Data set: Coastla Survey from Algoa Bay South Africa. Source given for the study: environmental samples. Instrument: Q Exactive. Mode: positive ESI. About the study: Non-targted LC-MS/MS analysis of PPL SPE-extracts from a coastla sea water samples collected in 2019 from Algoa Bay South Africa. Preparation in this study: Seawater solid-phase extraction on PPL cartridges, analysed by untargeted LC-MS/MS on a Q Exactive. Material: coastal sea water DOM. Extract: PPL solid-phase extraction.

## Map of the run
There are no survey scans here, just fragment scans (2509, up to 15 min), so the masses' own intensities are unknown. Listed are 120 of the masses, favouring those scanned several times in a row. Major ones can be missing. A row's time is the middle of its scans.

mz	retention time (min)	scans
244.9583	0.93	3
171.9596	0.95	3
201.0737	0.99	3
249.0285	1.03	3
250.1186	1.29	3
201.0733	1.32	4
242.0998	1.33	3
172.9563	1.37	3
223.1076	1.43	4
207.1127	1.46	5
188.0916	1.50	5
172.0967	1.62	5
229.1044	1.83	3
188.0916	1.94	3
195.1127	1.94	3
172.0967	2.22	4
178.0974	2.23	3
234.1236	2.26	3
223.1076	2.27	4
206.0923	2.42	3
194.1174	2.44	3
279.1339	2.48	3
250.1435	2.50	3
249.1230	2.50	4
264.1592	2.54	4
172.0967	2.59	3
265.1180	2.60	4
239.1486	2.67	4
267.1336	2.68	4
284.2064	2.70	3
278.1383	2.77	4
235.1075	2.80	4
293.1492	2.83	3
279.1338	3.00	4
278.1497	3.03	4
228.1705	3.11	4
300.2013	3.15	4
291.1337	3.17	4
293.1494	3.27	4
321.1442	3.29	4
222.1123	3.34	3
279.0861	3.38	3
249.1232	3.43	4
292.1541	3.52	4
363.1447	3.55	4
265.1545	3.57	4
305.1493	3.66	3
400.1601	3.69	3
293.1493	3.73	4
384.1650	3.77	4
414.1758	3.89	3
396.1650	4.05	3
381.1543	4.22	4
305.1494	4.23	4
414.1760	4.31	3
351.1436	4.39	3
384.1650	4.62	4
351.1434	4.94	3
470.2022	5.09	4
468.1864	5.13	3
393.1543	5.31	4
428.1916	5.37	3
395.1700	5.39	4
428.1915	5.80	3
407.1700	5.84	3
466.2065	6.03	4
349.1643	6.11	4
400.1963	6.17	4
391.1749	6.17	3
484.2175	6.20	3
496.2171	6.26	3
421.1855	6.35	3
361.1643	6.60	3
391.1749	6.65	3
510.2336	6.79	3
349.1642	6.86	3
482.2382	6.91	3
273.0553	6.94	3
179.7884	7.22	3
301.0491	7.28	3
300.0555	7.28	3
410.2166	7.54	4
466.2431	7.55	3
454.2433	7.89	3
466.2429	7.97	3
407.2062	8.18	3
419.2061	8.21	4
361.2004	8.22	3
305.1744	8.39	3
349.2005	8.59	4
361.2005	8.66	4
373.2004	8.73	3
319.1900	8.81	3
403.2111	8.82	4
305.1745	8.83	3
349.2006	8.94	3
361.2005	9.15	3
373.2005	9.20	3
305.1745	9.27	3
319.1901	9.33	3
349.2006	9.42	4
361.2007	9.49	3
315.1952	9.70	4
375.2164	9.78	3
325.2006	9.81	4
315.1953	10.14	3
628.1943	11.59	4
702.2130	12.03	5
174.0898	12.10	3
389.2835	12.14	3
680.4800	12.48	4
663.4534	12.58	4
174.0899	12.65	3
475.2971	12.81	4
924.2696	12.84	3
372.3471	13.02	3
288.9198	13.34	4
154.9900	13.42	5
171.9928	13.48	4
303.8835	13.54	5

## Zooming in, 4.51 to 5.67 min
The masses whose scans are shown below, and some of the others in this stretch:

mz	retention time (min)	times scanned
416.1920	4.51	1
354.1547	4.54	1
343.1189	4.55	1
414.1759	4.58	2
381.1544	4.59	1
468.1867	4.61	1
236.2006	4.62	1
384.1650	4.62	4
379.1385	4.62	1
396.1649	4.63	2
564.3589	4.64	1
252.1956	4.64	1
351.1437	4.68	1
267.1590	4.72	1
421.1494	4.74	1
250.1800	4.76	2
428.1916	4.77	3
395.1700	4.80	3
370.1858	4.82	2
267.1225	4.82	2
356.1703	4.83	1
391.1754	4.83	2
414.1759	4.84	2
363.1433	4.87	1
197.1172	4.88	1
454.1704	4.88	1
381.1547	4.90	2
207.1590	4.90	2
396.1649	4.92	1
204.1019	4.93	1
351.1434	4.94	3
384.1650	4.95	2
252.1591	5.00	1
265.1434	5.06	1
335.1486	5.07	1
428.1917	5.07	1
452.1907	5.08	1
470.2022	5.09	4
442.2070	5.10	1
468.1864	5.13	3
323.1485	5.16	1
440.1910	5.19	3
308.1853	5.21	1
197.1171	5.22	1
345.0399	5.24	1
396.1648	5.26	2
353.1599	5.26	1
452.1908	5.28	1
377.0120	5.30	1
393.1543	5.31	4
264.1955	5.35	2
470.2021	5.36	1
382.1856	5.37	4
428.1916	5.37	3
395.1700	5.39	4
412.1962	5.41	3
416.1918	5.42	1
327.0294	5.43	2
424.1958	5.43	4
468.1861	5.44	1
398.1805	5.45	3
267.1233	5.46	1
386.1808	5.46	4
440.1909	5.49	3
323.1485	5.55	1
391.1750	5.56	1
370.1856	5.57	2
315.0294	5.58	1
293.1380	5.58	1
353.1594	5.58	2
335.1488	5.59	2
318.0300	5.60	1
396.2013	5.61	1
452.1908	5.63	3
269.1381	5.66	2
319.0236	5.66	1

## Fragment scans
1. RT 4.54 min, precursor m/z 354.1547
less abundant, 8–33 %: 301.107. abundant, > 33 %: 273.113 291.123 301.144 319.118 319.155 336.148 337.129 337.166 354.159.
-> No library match. Formula: undetermined. Precursor loses NH3 to 337.129, H2O + NH3 to 319.118.

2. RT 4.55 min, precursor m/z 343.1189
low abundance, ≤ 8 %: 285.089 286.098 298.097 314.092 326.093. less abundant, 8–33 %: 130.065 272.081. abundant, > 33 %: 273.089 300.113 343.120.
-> The ion is C20H15N4O2+. (p = 0.96).
Assigned peaks:
  130.065 C9H8N+
  272.081 C17H10N3O+
  273.089 C17H11N3O+•
  298.097 C19H12N3O+
  300.113 C19H14N3O+
  314.092 C19H12N3O2+
  343.120 C20H15N4O2+ (precursor)

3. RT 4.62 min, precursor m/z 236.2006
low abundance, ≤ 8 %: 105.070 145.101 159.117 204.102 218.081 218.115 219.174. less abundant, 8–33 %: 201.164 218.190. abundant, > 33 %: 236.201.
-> The ion is C15H26NO+. (p = 0.96).
Assigned peaks:
  105.070 C8H9+
  201.164 C15H21+
  218.190 C15H24N+
  219.174 C15H23O+
  236.201 C15H26NO+ (precursor)

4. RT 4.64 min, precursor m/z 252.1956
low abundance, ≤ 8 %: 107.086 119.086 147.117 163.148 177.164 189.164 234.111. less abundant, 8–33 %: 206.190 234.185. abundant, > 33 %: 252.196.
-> The ion is C15H26NO2+. (p = 1.00).
Assigned peaks:
  107.086 C8H11+
  119.086 C9H11+
  147.117 C11H15+
  163.148 C12H19+
  177.164 C13H21+
  189.164 C14H21+
  206.190 C14H24N+
  234.185 C15H24NO+
  252.196 C15H26NO2+ (precursor)

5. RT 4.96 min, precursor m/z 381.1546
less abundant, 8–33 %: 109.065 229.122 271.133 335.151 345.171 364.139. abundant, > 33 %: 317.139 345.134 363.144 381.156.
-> Best ion formula, uncertain: C19H25O8+. (p = 0.81).
Assigned peaks:
  109.065 C7H9O+
  229.122 C15H17O2+
  271.133 C17H19O3+
  317.139 C18H21O5+
  345.134 C19H21O6+
  363.144 C19H23O7+
  381.156 C19H25O8+ (precursor)

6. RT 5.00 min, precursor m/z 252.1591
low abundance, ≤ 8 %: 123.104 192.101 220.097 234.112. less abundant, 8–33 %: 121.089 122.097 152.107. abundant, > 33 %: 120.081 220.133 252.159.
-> Likely formula C14H21NO3 ([M+H]+, ion C14H22NO3+). (p = 0.86).
Assigned peaks:
  120.081 C8H10N+
  122.097 C8H12N+
  152.107 C9H14NO+
  220.133 C13H18NO2+
  252.159 C14H22NO3+ (precursor)

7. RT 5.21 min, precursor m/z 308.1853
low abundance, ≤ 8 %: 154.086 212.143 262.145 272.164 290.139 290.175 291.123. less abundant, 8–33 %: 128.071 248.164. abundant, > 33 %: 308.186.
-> Likely formula C17H25NO4 ([M+H]+, ion C17H26NO4+). (p = 0.76).
Assigned peaks:
  128.071 C6H10NO2+
  154.086 C8H12NO2+
  212.143 C15H18N+
  248.164 C15H22NO2+
  262.145 C15H20NO3+
  272.164 C17H22NO2+
  290.175 C17H24NO3+
  308.186 C17H26NO4+ (precursor)

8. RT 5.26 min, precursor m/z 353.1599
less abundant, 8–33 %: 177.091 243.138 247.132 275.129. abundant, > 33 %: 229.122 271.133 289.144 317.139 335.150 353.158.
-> Likely formula C18H24O7 ([M+H]+, ion C18H25O7+). (p = 0.97).
Assigned peaks:
  177.091 C11H13O2+
  229.122 C15H17O2+
  243.138 C16H19O2+
  247.132 C15H19O3+
  271.133 C17H19O3+
  275.129 C16H19O4+
  289.144 C17H21O4+
  317.139 C18H21O5+
  335.150 C18H23O6+
  353.158 C18H25O7+ (precursor)

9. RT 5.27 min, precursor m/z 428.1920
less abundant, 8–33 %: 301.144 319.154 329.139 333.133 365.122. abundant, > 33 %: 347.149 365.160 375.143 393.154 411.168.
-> Likely formula C20H26O9 ([M+NH4]+, ion C20H30NO9+). (p = 0.94).
Assigned peaks:
  301.144 C18H21O4+
  319.154 C18H23O5+
  329.139 C19H21O5+
  333.133 C18H21O6+
  347.149 C19H23O6+
  365.160 C19H25O7+
  375.143 C20H23O7+
  393.154 C20H25O8+

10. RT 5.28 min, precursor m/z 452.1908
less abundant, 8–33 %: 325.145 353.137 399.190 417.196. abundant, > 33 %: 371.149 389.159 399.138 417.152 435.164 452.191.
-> The ion is C22H30NO9+. (p = 0.97).
Assigned peaks:
  325.145 C20H21O4+
  371.149 C21H23O6+
  389.159 C21H25O7+
  399.190 C19H29NO8+•
  435.164 C22H27O9+
  452.191 C22H30NO9+ (precursor)

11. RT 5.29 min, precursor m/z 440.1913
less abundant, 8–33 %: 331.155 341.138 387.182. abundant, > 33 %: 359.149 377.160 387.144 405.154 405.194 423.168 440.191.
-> Likely formula C21H26O9 ([M+NH4]+, ion C21H30NO9+). (p = 0.96).
Assigned peaks:
  331.155 C19H23O5+
  341.138 C20H21O5+
  359.149 C20H23O6+
  377.160 C20H25O7+
  387.144 C21H23O7+
  405.154 C21H25O8+
  440.191 C21H30NO9+ (precursor)

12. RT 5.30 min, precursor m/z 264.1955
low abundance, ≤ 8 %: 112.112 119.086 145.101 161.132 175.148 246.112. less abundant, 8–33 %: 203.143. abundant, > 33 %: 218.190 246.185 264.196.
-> Likely formula C16H25NO2 ([M+H]+, ion C16H26NO2+). (p = 0.90).
Assigned peaks:
  112.112 C7H14N+
  119.086 C9H11+
  161.132 C12H17+
  175.148 C13H19+
  203.143 C14H19O+
  218.190 C15H24N+
  246.185 C16H24NO+
  264.196 C16H26NO2+ (precursor)

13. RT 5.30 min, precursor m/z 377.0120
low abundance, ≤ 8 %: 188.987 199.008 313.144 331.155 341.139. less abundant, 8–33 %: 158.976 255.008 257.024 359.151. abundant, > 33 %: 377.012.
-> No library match. Formula candidates: C14H15Cl2N2O4S+, score 0.09.

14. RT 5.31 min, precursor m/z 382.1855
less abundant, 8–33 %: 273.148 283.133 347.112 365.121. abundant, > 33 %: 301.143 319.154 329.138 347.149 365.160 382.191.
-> Likely formula C19H24O7 ([M+NH4]+, ion C19H28NO7+). (p = 0.96).
Assigned peaks:
  273.148 C17H21O3+
  283.133 C18H19O3+
  301.143 C18H21O4+
  319.154 C18H23O5+
  329.138 C19H21O5+
  347.149 C19H23O6+
  365.160 C19H25O7+

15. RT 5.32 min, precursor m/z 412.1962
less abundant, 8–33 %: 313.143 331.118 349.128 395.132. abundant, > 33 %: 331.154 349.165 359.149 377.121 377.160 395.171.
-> Likely formula C20H26O8 ([M+NH4]+, ion C20H30NO8+). (p = 0.95).
Assigned peaks:
  313.143 C19H21O4+
  331.118 C18H19O6+
  331.154 C19H23O5+
  349.128 C18H21O7+
  349.165 C19H25O6+
  359.149 C20H23O6+
  377.160 C20H25O7+
  395.171 C20H27O8+

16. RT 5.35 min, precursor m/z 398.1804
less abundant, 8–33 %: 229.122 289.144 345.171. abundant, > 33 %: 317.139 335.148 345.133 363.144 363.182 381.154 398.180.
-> Likely formula C19H24O8 ([M+NH4]+, ion C19H28NO8+). (p = 0.96).
Assigned peaks:
  229.122 C15H17O2+
  289.144 C17H21O4+
  317.139 C18H21O5+
  335.148 C18H23O6+
  345.133 C19H21O6+
  363.144 C19H23O7+
  381.154 C19H25O8+
  398.180 C19H28NO8+ (precursor)

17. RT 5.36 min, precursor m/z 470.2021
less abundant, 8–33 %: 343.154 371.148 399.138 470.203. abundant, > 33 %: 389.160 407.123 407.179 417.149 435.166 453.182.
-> The ion is C22H32NO10+. (p = 0.93).
Assigned peaks:
  343.154 C20H23O5+
  371.148 C21H23O6+
  389.160 C21H25O7+
  407.179 C17H29NO10+•
  435.166 C22H27O9+
  470.203 C22H32NO10+ (precursor)

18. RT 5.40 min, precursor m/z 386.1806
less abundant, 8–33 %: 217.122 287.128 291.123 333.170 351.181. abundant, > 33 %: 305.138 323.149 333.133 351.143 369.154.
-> Likely formula C18H24O8 ([M+NH4]+, ion C18H28NO8+). (p = 0.97).
Assigned peaks:
  217.122 C14H17O2+
  287.128 C17H19O4+
  291.123 C16H19O5+
  305.138 C17H21O5+
  323.149 C17H23O6+
  333.133 C18H21O6+
  351.143 C18H23O7+
  369.154 C18H25O8+

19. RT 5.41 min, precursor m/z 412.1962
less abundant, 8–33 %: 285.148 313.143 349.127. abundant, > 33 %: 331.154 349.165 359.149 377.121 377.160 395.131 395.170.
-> Likely formula C20H26O8 ([M+NH4]+, ion C20H30NO8+). (p = 0.95).
Assigned peaks:
  285.148 C18H21O3+
  313.143 C19H21O4+
  331.154 C19H23O5+
  349.165 C19H25O6+
  359.149 C20H23O6+
  377.160 C20H25O7+
  395.170 C20H27O8+

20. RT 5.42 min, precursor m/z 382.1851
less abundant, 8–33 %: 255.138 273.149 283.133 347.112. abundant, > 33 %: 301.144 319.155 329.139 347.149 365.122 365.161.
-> Likely formula C19H24O7 ([M+NH4]+, ion C19H28NO7+). (p = 0.96).
Assigned peaks:
  255.138 C17H19O2+
  273.149 C17H21O3+
  283.133 C18H19O3+
  301.144 C18H21O4+
  319.155 C18H23O5+
  329.139 C19H21O5+
  347.149 C19H23O6+
  365.161 C19H25O7+

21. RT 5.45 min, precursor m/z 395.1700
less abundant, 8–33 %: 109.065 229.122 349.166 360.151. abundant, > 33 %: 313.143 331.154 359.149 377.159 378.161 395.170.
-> The ion is C20H27O8+. (p = 1.00).
Assigned peaks:
  109.065 C7H9O+
  229.122 C15H17O2+
  313.143 C19H21O4+
  331.154 C19H23O5+
  359.149 C20H23O6+
  377.159 C20H25O7+
  395.170 C20H27O8+ (precursor)

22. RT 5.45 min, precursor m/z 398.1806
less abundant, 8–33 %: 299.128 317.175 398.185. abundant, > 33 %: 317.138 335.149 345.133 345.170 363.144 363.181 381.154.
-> Likely formula C19H24O8 ([M+NH4]+, ion C19H28NO8+). (p = 0.97).
Assigned peaks:
  299.128 C18H19O4+
  317.138 C18H21O5+
  335.149 C18H23O6+
  345.133 C19H21O6+
  363.144 C19H23O7+
  381.154 C19H25O8+
  398.185 C19H28NO8+ (precursor)

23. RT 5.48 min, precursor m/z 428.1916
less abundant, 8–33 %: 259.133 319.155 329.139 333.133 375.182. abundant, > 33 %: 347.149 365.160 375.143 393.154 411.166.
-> Likely formula C20H26O9 ([M+NH4]+, ion C20H30NO9+). (p = 0.95).
Assigned peaks:
  259.133 C16H19O3+
  319.155 C18H23O5+
  329.139 C19H21O5+
  333.133 C18H21O6+
  347.149 C19H23O6+
  365.160 C19H25O7+
  375.143 C20H23O7+
  393.154 C20H25O8+
  411.166 C20H27O9+

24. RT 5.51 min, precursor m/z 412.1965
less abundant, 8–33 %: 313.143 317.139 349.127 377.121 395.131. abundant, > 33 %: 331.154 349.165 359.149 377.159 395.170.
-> Likely formula C20H26O8 ([M+NH4]+, ion C20H30NO8+). (p = 0.94).
Assigned peaks:
  313.143 C19H21O4+
  317.139 C18H21O5+
  331.154 C19H23O5+
  349.165 C19H25O6+
  359.149 C20H23O6+
  377.159 C20H25O7+
  395.170 C20H27O8+

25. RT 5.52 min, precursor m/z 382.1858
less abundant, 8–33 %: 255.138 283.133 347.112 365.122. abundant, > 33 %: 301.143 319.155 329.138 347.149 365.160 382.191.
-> Likely formula C19H24O7 ([M+NH4]+, ion C19H28NO7+). (p = 0.97).
Assigned peaks:
  255.138 C17H19O2+
  283.133 C18H19O3+
  301.143 C18H21O4+
  319.155 C18H23O5+
  329.138 C19H21O5+
  347.149 C19H23O6+
  365.160 C19H25O7+

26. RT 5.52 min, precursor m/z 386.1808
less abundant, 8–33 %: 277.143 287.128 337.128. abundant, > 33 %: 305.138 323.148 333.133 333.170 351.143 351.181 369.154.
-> Likely formula C18H24O8 ([M+NH4]+, ion C18H28NO8+). (p = 0.96).
Assigned peaks:
  277.143 C16H21O4+
  287.128 C17H19O4+
  305.138 C17H21O5+
  333.133 C18H21O6+
  337.128 C17H21O7+
  351.143 C18H23O7+
  369.154 C18H25O8+

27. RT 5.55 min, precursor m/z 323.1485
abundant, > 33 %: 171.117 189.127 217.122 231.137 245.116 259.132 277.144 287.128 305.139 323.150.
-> The ion is C17H23O6+. (p = 1.00).
Assigned peaks:
  171.117 C13H15+
  189.127 C13H17O+
  217.122 C14H17O2+
  231.137 C15H19O2+
  259.132 C16H19O3+
  277.144 C16H21O4+
  287.128 C17H19O4+
  305.139 C17H21O5+
  323.150 C17H23O6+ (precursor)

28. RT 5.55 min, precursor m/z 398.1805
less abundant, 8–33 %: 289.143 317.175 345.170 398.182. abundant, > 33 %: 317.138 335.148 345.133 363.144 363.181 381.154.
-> Likely formula C19H24O8 ([M+NH4]+, ion C19H28NO8+). (p = 0.96).
Assigned peaks:
  289.143 C17H21O4+
  317.138 C18H21O5+
  335.148 C18H23O6+
  345.133 C19H21O6+
  363.144 C19H23O7+
  381.154 C19H25O8+
  398.182 C19H28NO8+ (precursor)

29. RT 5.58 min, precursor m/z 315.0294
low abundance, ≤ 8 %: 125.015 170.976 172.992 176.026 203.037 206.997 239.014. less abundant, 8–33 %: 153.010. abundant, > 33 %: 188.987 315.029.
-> Likely formula C13H12Cl2N2O3 ([M+H]+, ion C13H13Cl2N2O3+). (p = 0.98).
Assigned peaks:
  125.015 C7H6Cl+
  153.010 C8H6ClO+
  170.976 C8H5Cl2+
  172.992 C8H7Cl2+
  188.987 C8H7Cl2O+
  203.037 C11H8ClN2+
  239.014 C11H9Cl2N2+
  315.029 C13H13Cl2N2O3+ (precursor)
Possible structures for C13H12Cl2N2O3 [M+H]+ (probability):
  O=C(CO)OC(Cn1ccnc1)c1ccc(Cl)cc1Cl (in silico): 17%
  2-[1-(2,4-dichlorophenyl)-2-imidazol-1-ylethoxy]acetic acid, O=C(O)COC(Cn1ccnc1)c1ccc(Cl)cc1Cl: 8%
  none of these: 75%

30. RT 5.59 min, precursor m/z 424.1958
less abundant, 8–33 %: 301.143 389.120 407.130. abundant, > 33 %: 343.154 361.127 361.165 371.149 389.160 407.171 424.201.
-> Likely formula C21H26O8 ([M+NH4]+, ion C21H30NO8+). (p = 0.94).
Assigned peaks:
  301.143 C18H21O4+
  343.154 C20H23O5+
  361.165 C20H25O6+
  371.149 C21H23O6+
  389.160 C21H25O7+
  407.171 C21H27O8+
  424.201 C21H30NO8+ (precursor)

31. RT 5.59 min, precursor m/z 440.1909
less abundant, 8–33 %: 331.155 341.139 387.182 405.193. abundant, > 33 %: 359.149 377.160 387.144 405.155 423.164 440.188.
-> Likely formula C21H26O9 ([M+NH4]+, ion C21H30NO9+). (p = 0.95).
Assigned peaks:
  331.155 C19H23O5+
  341.139 C20H21O5+
  359.149 C20H23O6+
  377.160 C20H25O7+
  387.144 C21H23O7+
  405.155 C21H25O8+
  423.164 C21H27O9+
  440.188 C21H30NO9+ (precursor)

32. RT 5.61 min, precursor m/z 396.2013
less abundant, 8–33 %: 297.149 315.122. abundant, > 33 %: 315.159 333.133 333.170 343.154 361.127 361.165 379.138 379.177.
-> Likely formula C20H26O7 ([M+NH4]+, ion C20H30NO7+). (p = 0.97).
Assigned peaks:
  297.149 C19H21O3+
  315.122 C18H19O5+
  315.159 C19H23O4+
  333.133 C18H21O6+
  333.170 C19H25O5+
  343.154 C20H23O5+
  361.165 C20H25O6+
  379.177 C20H27O7+

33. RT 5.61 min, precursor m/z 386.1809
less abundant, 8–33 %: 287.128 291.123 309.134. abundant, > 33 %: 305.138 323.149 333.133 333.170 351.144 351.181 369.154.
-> Likely formula C18H24O8 ([M+NH4]+, ion C18H28NO8+). (p = 0.96).
Assigned peaks:
  287.128 C17H19O4+
  291.123 C16H19O5+
  305.138 C17H21O5+
  309.134 C16H21O6+
  323.149 C17H23O6+
  333.133 C18H21O6+
  351.144 C18H23O7+
  369.154 C18H25O8+

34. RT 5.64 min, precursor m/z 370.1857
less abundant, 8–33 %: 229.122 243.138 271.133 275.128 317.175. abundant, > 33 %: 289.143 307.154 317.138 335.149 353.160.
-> Likely formula C18H24O7 ([M+NH4]+, ion C18H28NO7+). (p = 0.97).
Assigned peaks:
  229.122 C15H17O2+
  243.138 C16H19O2+
  271.133 C17H19O3+
  275.128 C16H19O4+
  289.143 C17H21O4+
  307.154 C17H23O5+
  317.138 C18H21O5+
  335.149 C18H23O6+
  353.160 C18H25O7+

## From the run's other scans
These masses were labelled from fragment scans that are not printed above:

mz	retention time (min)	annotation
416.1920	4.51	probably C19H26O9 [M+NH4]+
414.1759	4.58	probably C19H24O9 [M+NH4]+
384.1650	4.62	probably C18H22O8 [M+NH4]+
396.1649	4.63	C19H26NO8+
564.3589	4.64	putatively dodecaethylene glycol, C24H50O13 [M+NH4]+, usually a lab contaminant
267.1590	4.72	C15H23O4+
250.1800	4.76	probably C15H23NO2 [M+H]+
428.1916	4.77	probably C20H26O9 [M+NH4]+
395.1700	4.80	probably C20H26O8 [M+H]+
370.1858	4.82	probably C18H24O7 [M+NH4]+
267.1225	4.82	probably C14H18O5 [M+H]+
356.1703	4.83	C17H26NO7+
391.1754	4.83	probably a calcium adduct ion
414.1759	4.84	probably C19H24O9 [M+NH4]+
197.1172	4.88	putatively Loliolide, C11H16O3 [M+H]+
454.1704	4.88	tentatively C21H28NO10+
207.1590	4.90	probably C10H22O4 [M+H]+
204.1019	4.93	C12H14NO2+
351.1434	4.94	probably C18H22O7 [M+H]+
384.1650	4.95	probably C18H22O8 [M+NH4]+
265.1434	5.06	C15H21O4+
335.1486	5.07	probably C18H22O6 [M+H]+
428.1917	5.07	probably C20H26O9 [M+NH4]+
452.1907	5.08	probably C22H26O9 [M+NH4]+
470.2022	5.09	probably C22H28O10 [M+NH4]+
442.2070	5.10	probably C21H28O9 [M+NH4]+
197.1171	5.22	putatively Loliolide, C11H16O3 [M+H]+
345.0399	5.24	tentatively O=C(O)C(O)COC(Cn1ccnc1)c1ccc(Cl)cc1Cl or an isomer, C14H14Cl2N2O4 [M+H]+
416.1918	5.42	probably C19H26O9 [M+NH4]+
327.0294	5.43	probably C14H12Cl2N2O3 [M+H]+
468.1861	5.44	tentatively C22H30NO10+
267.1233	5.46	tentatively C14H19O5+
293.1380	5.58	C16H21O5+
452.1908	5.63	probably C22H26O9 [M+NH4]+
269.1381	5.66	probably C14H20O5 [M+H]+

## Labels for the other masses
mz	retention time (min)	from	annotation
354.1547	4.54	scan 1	unknown
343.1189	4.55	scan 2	C20H15N4O2+
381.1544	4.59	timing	probably [M+H-H2O]+ of the molecule that gives 416.1920 (C19H26O9)
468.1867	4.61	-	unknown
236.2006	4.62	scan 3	C15H26NO+
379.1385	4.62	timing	probably [M+H-H2O]+ of the molecule that gives 414.1759 (C19H24O9)
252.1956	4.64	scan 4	C15H26NO2+
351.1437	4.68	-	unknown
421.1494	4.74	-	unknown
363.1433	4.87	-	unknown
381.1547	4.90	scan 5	tentatively C19H25O8+
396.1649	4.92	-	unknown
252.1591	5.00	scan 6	probably C14H21NO3 [M+H]+
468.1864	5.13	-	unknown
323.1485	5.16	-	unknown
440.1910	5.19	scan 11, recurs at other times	probably C21H26O9 [M+NH4]+ (perhaps background, or a peak's tail)
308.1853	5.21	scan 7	probably C17H25NO4 [M+H]+
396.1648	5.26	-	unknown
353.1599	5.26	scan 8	probably C18H24O7 [M+H]+
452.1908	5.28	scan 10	C22H30NO9+
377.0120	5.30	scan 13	unknown
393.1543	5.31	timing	probably [M+H-H2O]+ of the molecule that gives 428.1916 (C20H26O9)
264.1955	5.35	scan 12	probably C16H25NO2 [M+H]+
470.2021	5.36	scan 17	C22H32NO10+
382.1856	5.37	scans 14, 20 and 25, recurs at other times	probably C19H24O7 [M+NH4]+ (perhaps background, or a peak's tail)
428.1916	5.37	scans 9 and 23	probably C20H26O9 [M+NH4]+
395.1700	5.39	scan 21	C20H27O8+
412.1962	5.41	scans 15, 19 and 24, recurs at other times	probably C20H26O8 [M+NH4]+ (perhaps background, or a peak's tail)
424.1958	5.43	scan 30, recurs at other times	probably C21H26O8 [M+NH4]+ (perhaps background, or a peak's tail)
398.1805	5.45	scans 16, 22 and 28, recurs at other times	probably C19H24O8 [M+NH4]+ (perhaps background, or a peak's tail)
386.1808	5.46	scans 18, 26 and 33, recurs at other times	probably C18H24O8 [M+NH4]+ (perhaps background, or a peak's tail)
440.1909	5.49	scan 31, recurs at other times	probably C21H26O9 [M+NH4]+ (perhaps background, or a peak's tail)
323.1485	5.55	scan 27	C17H23O6+
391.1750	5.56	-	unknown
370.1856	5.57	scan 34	probably C18H24O7 [M+NH4]+
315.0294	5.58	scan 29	probably C13H12Cl2N2O3 [M+H]+
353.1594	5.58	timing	probably [M+H]+ of the molecule that gives 370.1856 (C18H24O7)
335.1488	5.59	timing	probably [M+H-H2O]+ of the molecule that gives 370.1856 (C18H24O7)
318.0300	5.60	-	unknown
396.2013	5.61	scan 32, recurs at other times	probably C20H26O7 [M+NH4]+ (perhaps background, or a peak's tail)
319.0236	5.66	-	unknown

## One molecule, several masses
- At 4.51 min, 2 masses probably come from one molecule, C19H26O9: 416.1920 [M+NH4]+ and 381.1544 [M+H-H2O]+.
- At 4.58 min, 2 masses probably come from one molecule, C19H24O9: 414.1759 [M+NH4]+ and 379.1385 [M+H-H2O]+.
- At 5.37 min, 2 masses probably come from one molecule, C20H26O9: 428.1916 [M+NH4]+ and 393.1543 [M+H-H2O]+.
- At 5.57 min, 3 masses probably come from one molecule, C18H24O7: 370.1856 [M+NH4]+, 353.1594 [M+H]+ and 335.1488 [M+H-H2O]+.